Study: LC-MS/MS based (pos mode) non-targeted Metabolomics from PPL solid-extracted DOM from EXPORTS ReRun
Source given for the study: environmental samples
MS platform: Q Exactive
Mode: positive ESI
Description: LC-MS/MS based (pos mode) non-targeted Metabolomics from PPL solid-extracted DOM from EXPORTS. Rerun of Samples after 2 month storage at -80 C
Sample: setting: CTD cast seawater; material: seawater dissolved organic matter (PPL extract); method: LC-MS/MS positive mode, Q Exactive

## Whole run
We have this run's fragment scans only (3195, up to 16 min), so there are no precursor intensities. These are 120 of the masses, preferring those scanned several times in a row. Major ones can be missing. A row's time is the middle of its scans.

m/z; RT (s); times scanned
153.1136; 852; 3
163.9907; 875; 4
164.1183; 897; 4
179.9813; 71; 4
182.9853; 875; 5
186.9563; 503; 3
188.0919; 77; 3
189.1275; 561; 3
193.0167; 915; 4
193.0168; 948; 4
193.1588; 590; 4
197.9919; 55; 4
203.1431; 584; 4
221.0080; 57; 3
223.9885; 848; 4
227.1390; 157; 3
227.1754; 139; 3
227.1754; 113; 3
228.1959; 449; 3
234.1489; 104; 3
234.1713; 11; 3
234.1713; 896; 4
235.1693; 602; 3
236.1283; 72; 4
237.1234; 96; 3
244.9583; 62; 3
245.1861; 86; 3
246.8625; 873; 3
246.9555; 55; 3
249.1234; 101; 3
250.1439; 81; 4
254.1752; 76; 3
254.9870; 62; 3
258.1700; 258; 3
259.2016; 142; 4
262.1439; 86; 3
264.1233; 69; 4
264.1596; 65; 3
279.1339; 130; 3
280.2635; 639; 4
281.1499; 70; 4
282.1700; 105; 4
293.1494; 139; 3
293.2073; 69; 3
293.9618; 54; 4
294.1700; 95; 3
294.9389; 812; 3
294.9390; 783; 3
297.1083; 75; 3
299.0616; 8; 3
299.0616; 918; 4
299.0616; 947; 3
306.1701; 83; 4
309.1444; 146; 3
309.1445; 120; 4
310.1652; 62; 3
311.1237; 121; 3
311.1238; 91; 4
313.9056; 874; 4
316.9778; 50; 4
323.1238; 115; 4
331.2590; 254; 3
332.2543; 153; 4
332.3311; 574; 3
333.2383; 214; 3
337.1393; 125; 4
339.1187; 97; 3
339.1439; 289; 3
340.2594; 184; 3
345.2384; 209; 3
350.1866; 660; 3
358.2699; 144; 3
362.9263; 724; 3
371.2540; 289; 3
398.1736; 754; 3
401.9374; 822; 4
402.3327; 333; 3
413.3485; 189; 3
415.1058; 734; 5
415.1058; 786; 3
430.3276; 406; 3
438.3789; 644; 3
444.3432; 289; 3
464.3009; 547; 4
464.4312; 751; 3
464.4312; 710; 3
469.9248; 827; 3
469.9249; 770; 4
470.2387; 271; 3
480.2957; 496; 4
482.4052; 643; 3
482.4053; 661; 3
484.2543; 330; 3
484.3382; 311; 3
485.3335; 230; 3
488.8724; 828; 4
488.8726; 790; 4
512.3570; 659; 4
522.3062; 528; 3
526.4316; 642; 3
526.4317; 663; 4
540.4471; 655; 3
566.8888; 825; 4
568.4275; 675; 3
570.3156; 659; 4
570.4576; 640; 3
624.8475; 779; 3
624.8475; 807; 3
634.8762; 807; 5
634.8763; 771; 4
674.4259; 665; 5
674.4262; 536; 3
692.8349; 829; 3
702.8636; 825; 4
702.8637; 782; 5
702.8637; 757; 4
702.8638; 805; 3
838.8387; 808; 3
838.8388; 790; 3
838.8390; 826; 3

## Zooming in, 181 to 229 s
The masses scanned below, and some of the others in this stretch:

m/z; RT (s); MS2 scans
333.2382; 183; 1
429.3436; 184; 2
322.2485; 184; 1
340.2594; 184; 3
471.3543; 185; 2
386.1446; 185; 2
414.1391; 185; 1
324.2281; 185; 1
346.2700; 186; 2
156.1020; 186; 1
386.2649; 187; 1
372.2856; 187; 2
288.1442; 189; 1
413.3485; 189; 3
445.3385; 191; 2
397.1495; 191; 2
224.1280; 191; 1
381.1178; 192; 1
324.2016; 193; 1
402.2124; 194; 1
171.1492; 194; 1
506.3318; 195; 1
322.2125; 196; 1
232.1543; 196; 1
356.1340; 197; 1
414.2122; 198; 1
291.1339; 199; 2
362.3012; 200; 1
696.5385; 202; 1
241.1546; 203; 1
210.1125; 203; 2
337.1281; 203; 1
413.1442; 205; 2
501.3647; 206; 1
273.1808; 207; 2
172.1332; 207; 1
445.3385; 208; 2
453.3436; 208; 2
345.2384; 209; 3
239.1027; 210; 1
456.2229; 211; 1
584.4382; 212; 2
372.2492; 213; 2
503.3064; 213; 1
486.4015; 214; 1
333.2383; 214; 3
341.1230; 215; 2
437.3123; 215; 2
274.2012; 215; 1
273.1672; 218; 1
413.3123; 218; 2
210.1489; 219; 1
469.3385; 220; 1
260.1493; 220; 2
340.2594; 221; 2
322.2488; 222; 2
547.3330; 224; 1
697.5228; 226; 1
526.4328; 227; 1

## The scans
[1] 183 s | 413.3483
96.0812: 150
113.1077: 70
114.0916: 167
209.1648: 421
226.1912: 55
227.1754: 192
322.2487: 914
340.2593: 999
Fragments with one fitting formula: 114.0916 C6H12NO+, 113.1077 C6H13N2+, 96.0812 C6H10N+. No confident formula. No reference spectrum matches.

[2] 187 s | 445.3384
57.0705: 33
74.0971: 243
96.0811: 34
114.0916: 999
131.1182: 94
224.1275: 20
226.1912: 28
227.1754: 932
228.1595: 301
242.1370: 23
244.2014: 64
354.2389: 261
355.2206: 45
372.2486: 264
Fragments with one fitting formula: 131.1182 C6H15N2O+, 114.0916 C6H12NO+, 74.0971 C4H12N+. Formula candidates: C22H45N4O5+, score 0.15. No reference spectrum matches.

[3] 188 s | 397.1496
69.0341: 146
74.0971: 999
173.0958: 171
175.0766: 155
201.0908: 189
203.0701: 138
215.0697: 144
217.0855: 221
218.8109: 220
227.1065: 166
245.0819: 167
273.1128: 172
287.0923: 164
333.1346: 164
Tentative composition C19H25O9+.

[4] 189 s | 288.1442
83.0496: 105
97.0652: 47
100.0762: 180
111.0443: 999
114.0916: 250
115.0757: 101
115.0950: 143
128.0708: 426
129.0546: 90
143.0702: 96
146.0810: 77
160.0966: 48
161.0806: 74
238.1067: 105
Likely formula C13H21NO6 ([M+H]+, ion C13H22NO6+). Estimated probability 0.93.
Peak assignments:
  83.0496: C5H7O+
  97.0652: C6H9O+
  100.0762: C5H10NO+
  111.0443: C6H7O2+
  114.0916: C6H12NO+
  115.0757: C6H11O2+
  128.0708: C6H10NO2+
  129.0546: C6H9O3+
  143.0702: C7H11O3+
  146.0810: C6H12NO3+
  160.0966: C7H14NO3+
  161.0806: C7H13O4+

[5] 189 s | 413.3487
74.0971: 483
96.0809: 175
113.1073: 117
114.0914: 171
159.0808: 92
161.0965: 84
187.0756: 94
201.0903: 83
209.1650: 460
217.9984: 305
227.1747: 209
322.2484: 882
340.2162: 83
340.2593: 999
Ion formula C22H45N4O3+; adduct and structure open. This scan alone may not settle the call.

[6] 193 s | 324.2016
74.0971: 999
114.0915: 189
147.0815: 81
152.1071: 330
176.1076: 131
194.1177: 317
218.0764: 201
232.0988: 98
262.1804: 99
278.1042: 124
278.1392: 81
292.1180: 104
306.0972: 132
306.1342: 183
Ion formula C14H30NO7+; adduct and structure open. Another ion of the same compound would help confirm this. Estimated probability 0.93.
Peak assignments:
  74.0971: C4H12N+
  114.0915: C6H12NO+
  147.0815: C10H11O+
  152.1071: C9H14NO+
  176.1076: C11H14NO+
  194.1177: C11H16NO2+

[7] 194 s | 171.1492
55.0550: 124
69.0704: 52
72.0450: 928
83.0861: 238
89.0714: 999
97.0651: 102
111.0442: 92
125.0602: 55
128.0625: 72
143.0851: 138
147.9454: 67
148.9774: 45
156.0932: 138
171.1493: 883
Likely formula C9H18N2O ([M+H]+, ion C9H19N2O+). Estimated probability 0.89.
Candidates for C9H18N2O [M+H]+, with the chance of each:
  48% 3-Cyclohexyl-1,1-dimethylurea, CN(C)C(=O)NC1CCCCC1
  52% other
Peak assignments:
  55.0550: C4H7+
  69.0704: C5H9+
  72.0450: C3H6NO+ (loss of C6H13N)
  83.0861: C6H11+ (loss of C3H8N2O)
  89.0714: C3H9N2O+ (loss of C6H10)
  97.0651: C6H9O+ (loss of C3H10N2)
  171.1493: precursor

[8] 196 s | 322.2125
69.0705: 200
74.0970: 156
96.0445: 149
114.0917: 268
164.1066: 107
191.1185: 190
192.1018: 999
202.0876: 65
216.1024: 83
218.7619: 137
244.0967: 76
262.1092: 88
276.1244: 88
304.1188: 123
Ion formula C17H28N3O3+; adduct and structure open. Estimated probability 0.98.
Peak assignments:
  69.0705: C5H9+
  74.0970: C4H12N+
  96.0445: C5H6NO+
  114.0917: C6H12NO+
  164.1066: C10H14NO+
  191.1185: C11H15N2O+
  192.1018: C11H14NO2+

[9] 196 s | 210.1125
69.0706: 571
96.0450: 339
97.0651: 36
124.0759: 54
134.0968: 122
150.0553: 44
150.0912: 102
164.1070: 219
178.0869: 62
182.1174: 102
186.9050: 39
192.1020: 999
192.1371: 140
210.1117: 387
Likely formula C11H15NO3 ([M+H]+, ion C11H16NO3+). Estimated probability 0.84.
Candidates for C11H15NO3 [M+H]+, with the chance of each:
  8% 6-(2-oxo-1-pyridinyl)hexanoic acid, O=C(O)CCCCCn1ccccc1=O
  5% 6-(2-methylidene-5-oxopyrrol-1-yl)hexanoic acid, C=C1C=CC(=O)N1CCCCCC(=O)O
  87% other
Peak assignments:
  69.0706: C5H9+
  96.0450: C5H6NO+
  124.0759: C7H10NO+ (loss of C4H6O2)
  134.0968: C9H12N+ (loss of C2H4O3)
  150.0553: C8H8NO2+ (loss of C3H8O)
  150.0912: C9H12NO+ (loss of C2H4O2)
  164.1070: C10H14NO+ (loss of CH2O2)
  178.0869: C10H12NO2+ (loss of CH4O)
  182.1174: C10H16NO2+ (loss of CO)
  192.1020: C11H14NO2+ (loss of H2O)
  210.1117: precursor

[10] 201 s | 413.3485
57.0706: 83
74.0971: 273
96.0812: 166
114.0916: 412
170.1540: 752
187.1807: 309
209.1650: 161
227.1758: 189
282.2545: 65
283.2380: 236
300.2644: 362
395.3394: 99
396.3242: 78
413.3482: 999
Likely formula C22H44N4O3 ([M+H]+, ion C22H45N4O3+). Estimated probability 0.97.
Candidates for C22H44N4O3 [M+H]+, with the chance of each:
  11% CCCCNC(=O)CCCCCNC(=O)CCCCCNC(=O)CCCCCN (in silico)
  89% other
Peak assignments:
  57.0706: C4H9+
  74.0971: C4H12N+
  96.0812: C6H10N+
  114.0916: C6H12NO+
  170.1540: C10H20NO+
  187.1807: C10H23N2O+
  209.1650: C12H21N2O+
  227.1758: C12H23N2O2+
  282.2545: C16H32N3O+
  283.2380: C16H31N2O2+
  395.3394: C22H43N4O2+ (loss of H2O)
  396.3242: C22H42N3O3+ (loss of NH3)
  413.3482: precursor

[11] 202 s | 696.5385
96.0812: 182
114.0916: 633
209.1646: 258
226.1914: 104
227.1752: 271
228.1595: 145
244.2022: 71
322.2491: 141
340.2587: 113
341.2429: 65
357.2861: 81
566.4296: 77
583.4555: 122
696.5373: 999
Likely formula C36H69N7O6 ([M+H]+, ion C36H70N7O6+). Estimated probability 0.92.
Candidates, with the chance of each:
  19% NCCCCCC(=O)NCCCCCC(=O)NCCCCCC(=O)NCCCCCC(=O)NCCCCCC(=O)NCCCCCC(N)=O as [M+H]+ (in silico)
  3% O=C1CCCCCNC(=O)CCCCCNC(=O)CCCCCNC(=O)CCCCCNC(=O)CCCCCNC(=O)CCCCCN1 as [M+NH4]+
  78% other
Peak assignments:
  96.0812: C6H10N+
  114.0916: C6H12NO+
  209.1646: C12H21N2O+
  226.1914: C12H24N3O+
  227.1752: C12H23N2O2+
  228.1595: C12H22NO3+
  244.2022: C12H26N3O2+
  322.2491: C18H32N3O2+
  340.2587: C16H32N6O2+•
  341.2429: C16H31N5O3+•
  566.4296: C30H56N5O5+
  583.4555: C30H59N6O5+
  696.5373: precursor

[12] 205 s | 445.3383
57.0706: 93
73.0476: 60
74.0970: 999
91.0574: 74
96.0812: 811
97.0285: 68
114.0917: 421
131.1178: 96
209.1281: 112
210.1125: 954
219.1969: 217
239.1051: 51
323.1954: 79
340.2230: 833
Fragments with one fitting formula: 114.0917 C6H12NO+, 97.0285 C5H5O2+, 96.0812 C6H10N+, 74.0970 C4H12N+. No confident formula. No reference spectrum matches.

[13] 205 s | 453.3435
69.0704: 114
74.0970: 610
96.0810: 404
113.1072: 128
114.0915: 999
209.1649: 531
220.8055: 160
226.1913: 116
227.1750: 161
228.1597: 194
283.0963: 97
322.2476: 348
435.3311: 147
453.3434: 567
Tentative composition C24H45N4O4+. Estimated probability 0.79.
Peak assignments:
  69.0704: C5H9+
  74.0970: C4H12N+
  96.0810: C6H10N+
  113.1072: C6H13N2+
  114.0915: C6H12NO+
  209.1649: C12H21N2O+
  226.1913: C12H24N3O+
  228.1597: C12H22NO3+
  453.3434: precursor

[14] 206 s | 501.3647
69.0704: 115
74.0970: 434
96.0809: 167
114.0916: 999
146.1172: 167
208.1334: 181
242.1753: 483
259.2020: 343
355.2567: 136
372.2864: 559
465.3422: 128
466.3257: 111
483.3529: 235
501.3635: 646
Likely formula C25H48N4O6 ([M+H]+, ion C25H49N4O6+). Estimated probability 0.99. Class: Carboxylic acids and derivatives.
Peak assignments:
  69.0704: C5H9+
  74.0970: C4H12N+
  96.0809: C6H10N+
  114.0916: C6H12NO+
  146.1172: C7H16NO2+
  208.1334: C12H18NO2+
  242.1753: C13H24NO3+
  259.2020: C13H27N2O3+
  355.2567: C14H35N4O6+
  372.2864: C19H38N3O4+
  501.3635: precursor

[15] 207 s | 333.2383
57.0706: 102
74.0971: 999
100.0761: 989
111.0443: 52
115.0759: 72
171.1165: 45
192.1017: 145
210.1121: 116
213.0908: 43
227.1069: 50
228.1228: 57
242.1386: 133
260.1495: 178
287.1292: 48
Tentative composition C16H33N2O5+. Estimated probability 0.67.
Peak assignments:
  57.0706: C4H9+
  74.0971: C4H12N+
  100.0761: C5H10NO+
  111.0443: C6H7O2+
  115.0759: C6H11O2+
  171.1165: C13H15+
  260.1495: C12H22NO5+ (loss of C4H11N)

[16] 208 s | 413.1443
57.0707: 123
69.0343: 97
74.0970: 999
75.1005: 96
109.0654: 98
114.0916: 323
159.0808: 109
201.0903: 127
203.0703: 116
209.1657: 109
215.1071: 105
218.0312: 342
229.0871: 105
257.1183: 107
Ion formula C19H25O10+; adduct and structure open. This scan alone may not settle the call. Some main peaks are unassigned, so the spectrum may be mixed.

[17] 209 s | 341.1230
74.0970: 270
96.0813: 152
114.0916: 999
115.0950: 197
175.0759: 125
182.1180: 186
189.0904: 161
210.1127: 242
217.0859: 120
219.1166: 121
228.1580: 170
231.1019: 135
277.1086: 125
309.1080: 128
Tentative composition C16H21O8+. This scan alone may not settle the call. Some main peaks are unassigned, so the spectrum may be mixed.

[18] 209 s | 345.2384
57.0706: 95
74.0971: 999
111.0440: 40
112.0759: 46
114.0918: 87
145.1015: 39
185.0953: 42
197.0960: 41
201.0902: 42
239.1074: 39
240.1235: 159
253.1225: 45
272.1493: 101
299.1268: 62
Tentative composition C17H33N2O5+. Estimated probability 0.55.
Candidates for C17H32N2O5 [M+H]+, with the chance of each:
  12% CC(C)(C)OC(=O)NCCCCCC(=O)NCCCCCC(=O)O
  88% other
Peak assignments:
  57.0706: C4H9+
  74.0971: C4H12N+
  111.0440: C6H7O2+
  112.0759: C6H10NO+
  114.0918: C6H12NO+
  272.1493: C13H22NO5+ (loss of C4H11N)

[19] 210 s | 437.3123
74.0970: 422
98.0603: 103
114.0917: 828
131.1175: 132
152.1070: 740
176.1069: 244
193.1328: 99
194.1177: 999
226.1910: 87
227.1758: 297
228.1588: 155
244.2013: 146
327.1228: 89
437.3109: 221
Likely formula C23H40N4O4 ([M+H]+, ion C23H41N4O4+). Estimated probability 0.72.
Peak assignments:
  74.0970: C4H12N+
  98.0603: C5H8NO+
  114.0917: C6H12NO+
  131.1175: C6H15N2O+
  152.1070: C9H14NO+
  176.1069: C11H14NO+
  194.1177: C11H16NO2+
  227.1758: C12H23N2O2+
  437.3109: precursor

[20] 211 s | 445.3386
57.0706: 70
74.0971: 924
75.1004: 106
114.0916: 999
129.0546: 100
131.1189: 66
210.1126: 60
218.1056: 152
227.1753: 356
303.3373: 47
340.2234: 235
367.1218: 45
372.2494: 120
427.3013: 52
Fragments with one fitting formula: 129.0546 C6H9O3+, 114.0916 C6H12NO+, 74.0971 C4H12N+. No confident formula. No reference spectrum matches.

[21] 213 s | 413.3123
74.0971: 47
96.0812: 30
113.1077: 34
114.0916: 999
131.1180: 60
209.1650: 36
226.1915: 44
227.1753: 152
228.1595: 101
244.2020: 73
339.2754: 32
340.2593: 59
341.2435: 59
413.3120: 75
Tentative composition C21H41N4O4+. Estimated probability 0.70.
Peak assignments:
  74.0971: C4H12N+
  114.0916: C6H12NO+
  131.1180: C6H15N2O+
  226.1915: C12H24N3O+
  227.1753: C12H23N2O2+
  228.1595: C12H22NO3+
  244.2020: C12H26N3O2+
  341.2435: C18H33N2O4+ (loss of C3H8N2)
  413.3120: precursor

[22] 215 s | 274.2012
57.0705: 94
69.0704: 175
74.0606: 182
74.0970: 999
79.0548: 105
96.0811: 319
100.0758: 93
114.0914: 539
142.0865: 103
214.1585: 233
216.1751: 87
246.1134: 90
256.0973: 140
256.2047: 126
Ion formula C14H28NO4+; adduct and structure open. Estimated probability 1.00.
Peak assignments:
  57.0705: C4H9+
  69.0704: C5H9+
  74.0606: C3H8NO+
  74.0970: C4H12N+
  79.0548: C6H7+
  96.0811: C6H10N+
  100.0758: C5H10NO+
  114.0914: C6H12NO+
  142.0865: C7H12NO2+

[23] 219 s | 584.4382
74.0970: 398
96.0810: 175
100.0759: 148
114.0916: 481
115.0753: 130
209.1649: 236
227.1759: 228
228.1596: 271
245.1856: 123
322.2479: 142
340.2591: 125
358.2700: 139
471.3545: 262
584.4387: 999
Likely NCCCCCC(=O)NCCCCCC(=O)NCCCCCC(=O)NCCCCCC(=O)NCCCCCC(=O)O (C30H57N5O6, [M+H]+). Estimated probability 0.77.
Candidates for C30H57N5O6 [M+H]+, with the chance of each:
  77% NCCCCCC(=O)NCCCCCC(=O)NCCCCCC(=O)NCCCCCC(=O)NCCCCCC(=O)O
  23% other
Peak assignments:
  74.0970: C4H12N+ from *CCCCN
  96.0810: C6H10N+
  100.0759: C5H10NO+
  114.0916: C6H12NO+ from *C(=O)CCCCCN
  115.0753: C6H11O2+ from *CCCCCC(=O)O
  209.1649: C12H21N2O+
  227.1759: C12H23N2O2+ from *C(=O)CCCCCNC(=O)CCCCCN
  228.1596: C12H22NO3+ from *CCCCCC(=O)NCCCCCC(=O)O
  471.3545: C24H47N4O5+ from *NCCCCCC(=O)NCCCCCC(=O)NCCCCCC(=O)NCCCCCC(=O)O
  584.4387: precursor

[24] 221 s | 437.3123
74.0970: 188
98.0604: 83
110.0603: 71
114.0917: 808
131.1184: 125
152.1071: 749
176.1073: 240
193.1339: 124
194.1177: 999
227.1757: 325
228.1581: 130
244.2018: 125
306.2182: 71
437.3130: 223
Tentative composition C23H41N4O4+. Estimated probability 0.87.
Peak assignments:
  74.0970: C4H12N+
  98.0604: C5H8NO+
  110.0603: C6H8NO+
  114.0917: C6H12NO+
  131.1184: C6H15N2O+
  152.1071: C9H14NO+
  176.1073: C11H14NO+
  193.1339: C11H17N2O+
  194.1177: C11H16NO2+
  227.1757: C12H23N2O2+
  244.2018: C12H26N3O2+
  306.2182: C17H28N3O2+
  437.3130: precursor

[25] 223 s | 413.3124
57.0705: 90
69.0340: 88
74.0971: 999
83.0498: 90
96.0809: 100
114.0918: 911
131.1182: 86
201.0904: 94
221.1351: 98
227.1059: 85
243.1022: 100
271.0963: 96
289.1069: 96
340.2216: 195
Tentative composition C21H41N4O4+. Another ion of the same compound would help confirm this. Estimated probability 0.60.
Peak assignments:
  57.0705: C4H9+
  69.0340: C4H5O+
  74.0971: C4H12N+
  83.0498: C5H7O+
  96.0809: C6H10N+
  114.0918: C6H12NO+
  131.1182: C6H15N2O+

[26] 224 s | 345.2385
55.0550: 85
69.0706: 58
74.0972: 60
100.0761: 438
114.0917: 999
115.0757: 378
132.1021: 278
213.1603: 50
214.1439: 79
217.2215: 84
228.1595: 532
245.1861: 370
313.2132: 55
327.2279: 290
Likely formula C17H32N2O5 ([M+H]+, ion C17H33N2O5+). Estimated probability 0.95. Class: Fatty Acyls.
Peak assignments:
  55.0550: C4H7+
  69.0706: C5H9+
  74.0972: C4H12N+
  100.0761: C5H10NO+
  114.0917: C6H12NO+
  115.0757: C6H11O2+
  132.1021: C6H14NO2+
  213.1603: C11H21N2O2+
  214.1439: C11H20NO3+
  228.1595: C12H22NO3+
  245.1861: C12H25N2O3+
  313.2132: C16H29N2O4+ (loss of CH4O)
  327.2279: C17H31N2O4+ (loss of H2O)

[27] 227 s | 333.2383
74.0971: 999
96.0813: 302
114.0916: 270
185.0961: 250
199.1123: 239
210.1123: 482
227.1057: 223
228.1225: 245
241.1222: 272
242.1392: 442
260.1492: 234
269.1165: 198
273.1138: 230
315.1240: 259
Fragments with one fitting formula: 114.0916 C6H12NO+, 96.0813 C6H10N+, 74.0971 C4H12N+. No confident formula. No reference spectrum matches.

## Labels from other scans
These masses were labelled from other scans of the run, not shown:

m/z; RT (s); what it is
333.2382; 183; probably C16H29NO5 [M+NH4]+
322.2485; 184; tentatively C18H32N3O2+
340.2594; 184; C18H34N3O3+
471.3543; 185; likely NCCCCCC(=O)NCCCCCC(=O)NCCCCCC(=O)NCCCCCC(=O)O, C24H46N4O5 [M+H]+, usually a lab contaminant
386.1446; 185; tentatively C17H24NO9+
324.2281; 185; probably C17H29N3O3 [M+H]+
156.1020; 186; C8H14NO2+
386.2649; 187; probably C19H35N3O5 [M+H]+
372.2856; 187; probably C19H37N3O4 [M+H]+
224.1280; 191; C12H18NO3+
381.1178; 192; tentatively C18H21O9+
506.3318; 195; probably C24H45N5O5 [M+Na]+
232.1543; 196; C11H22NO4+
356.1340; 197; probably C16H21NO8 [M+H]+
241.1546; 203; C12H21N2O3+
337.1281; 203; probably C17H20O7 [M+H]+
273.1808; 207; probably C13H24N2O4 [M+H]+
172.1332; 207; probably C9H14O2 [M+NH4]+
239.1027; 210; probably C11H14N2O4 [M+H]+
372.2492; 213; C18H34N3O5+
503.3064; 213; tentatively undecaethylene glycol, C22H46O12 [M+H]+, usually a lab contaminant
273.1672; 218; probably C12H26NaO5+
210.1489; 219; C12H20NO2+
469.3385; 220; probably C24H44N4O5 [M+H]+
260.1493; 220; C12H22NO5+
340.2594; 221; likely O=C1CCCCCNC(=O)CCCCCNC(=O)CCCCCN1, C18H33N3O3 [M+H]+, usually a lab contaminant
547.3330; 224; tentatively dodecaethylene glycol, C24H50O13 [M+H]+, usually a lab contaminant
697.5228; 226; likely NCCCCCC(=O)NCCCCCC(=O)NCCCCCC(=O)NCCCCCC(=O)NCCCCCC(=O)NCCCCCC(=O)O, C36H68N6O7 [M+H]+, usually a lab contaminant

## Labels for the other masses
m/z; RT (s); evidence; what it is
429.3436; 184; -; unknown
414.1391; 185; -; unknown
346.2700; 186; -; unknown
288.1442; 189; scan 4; probably C13H21NO6 [M+H]+
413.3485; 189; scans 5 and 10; probably C22H44N4O3 [M+H]+
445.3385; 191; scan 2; unknown
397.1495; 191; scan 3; tentatively C19H25O9+
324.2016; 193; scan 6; probably C14H30NO7+
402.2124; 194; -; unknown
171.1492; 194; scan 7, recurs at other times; probably C9H18N2O [M+H]+ (perhaps background, or a peak's tail)
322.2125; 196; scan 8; C17H28N3O3+
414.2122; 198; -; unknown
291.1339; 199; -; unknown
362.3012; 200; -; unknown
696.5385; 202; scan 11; probably C36H69N7O6 [M+H]+
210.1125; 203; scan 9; probably C11H15NO3 [M+H]+
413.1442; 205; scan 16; probably C19H25O10+ (the spectrum may be mixed)
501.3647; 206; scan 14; probably C25H48N4O6 [M+H]+
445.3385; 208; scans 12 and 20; unknown
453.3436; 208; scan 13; tentatively C24H45N4O4+
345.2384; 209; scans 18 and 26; probably C17H32N2O5 [M+H]+
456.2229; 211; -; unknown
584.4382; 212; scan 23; likely NCCCCCC(=O)NCCCCCC(=O)NCCCCCC(=O)NCCCCCC(=O)NCCCCCC(=O)O, C30H57N5O6 [M+H]+, usually a lab contaminant
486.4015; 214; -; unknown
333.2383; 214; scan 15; tentatively C16H33N2O5+
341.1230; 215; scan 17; tentatively C16H21O8+ (the spectrum may be mixed)
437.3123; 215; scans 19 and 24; probably C23H40N4O4 [M+H]+
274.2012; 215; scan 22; C14H28NO4+
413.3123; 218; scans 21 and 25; tentatively C21H41N4O4+
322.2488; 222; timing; probably [M+H-H2O]+ of the molecule that gives 340.2594 (likely O=C1CCCCCNC(=O)CCCCCNC(=O)CCCCCN1), usually a lab contaminant
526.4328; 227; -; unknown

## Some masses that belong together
- At 221 s, 2 masses probably come from one molecule, likely O=C1CCCCCNC(=O)CCCCCNC(=O)CCCCCN1 (C18H33N3O3), usually a lab contaminant: 340.2594 [M+H]+ and 322.2488 [M+H-H2O]+.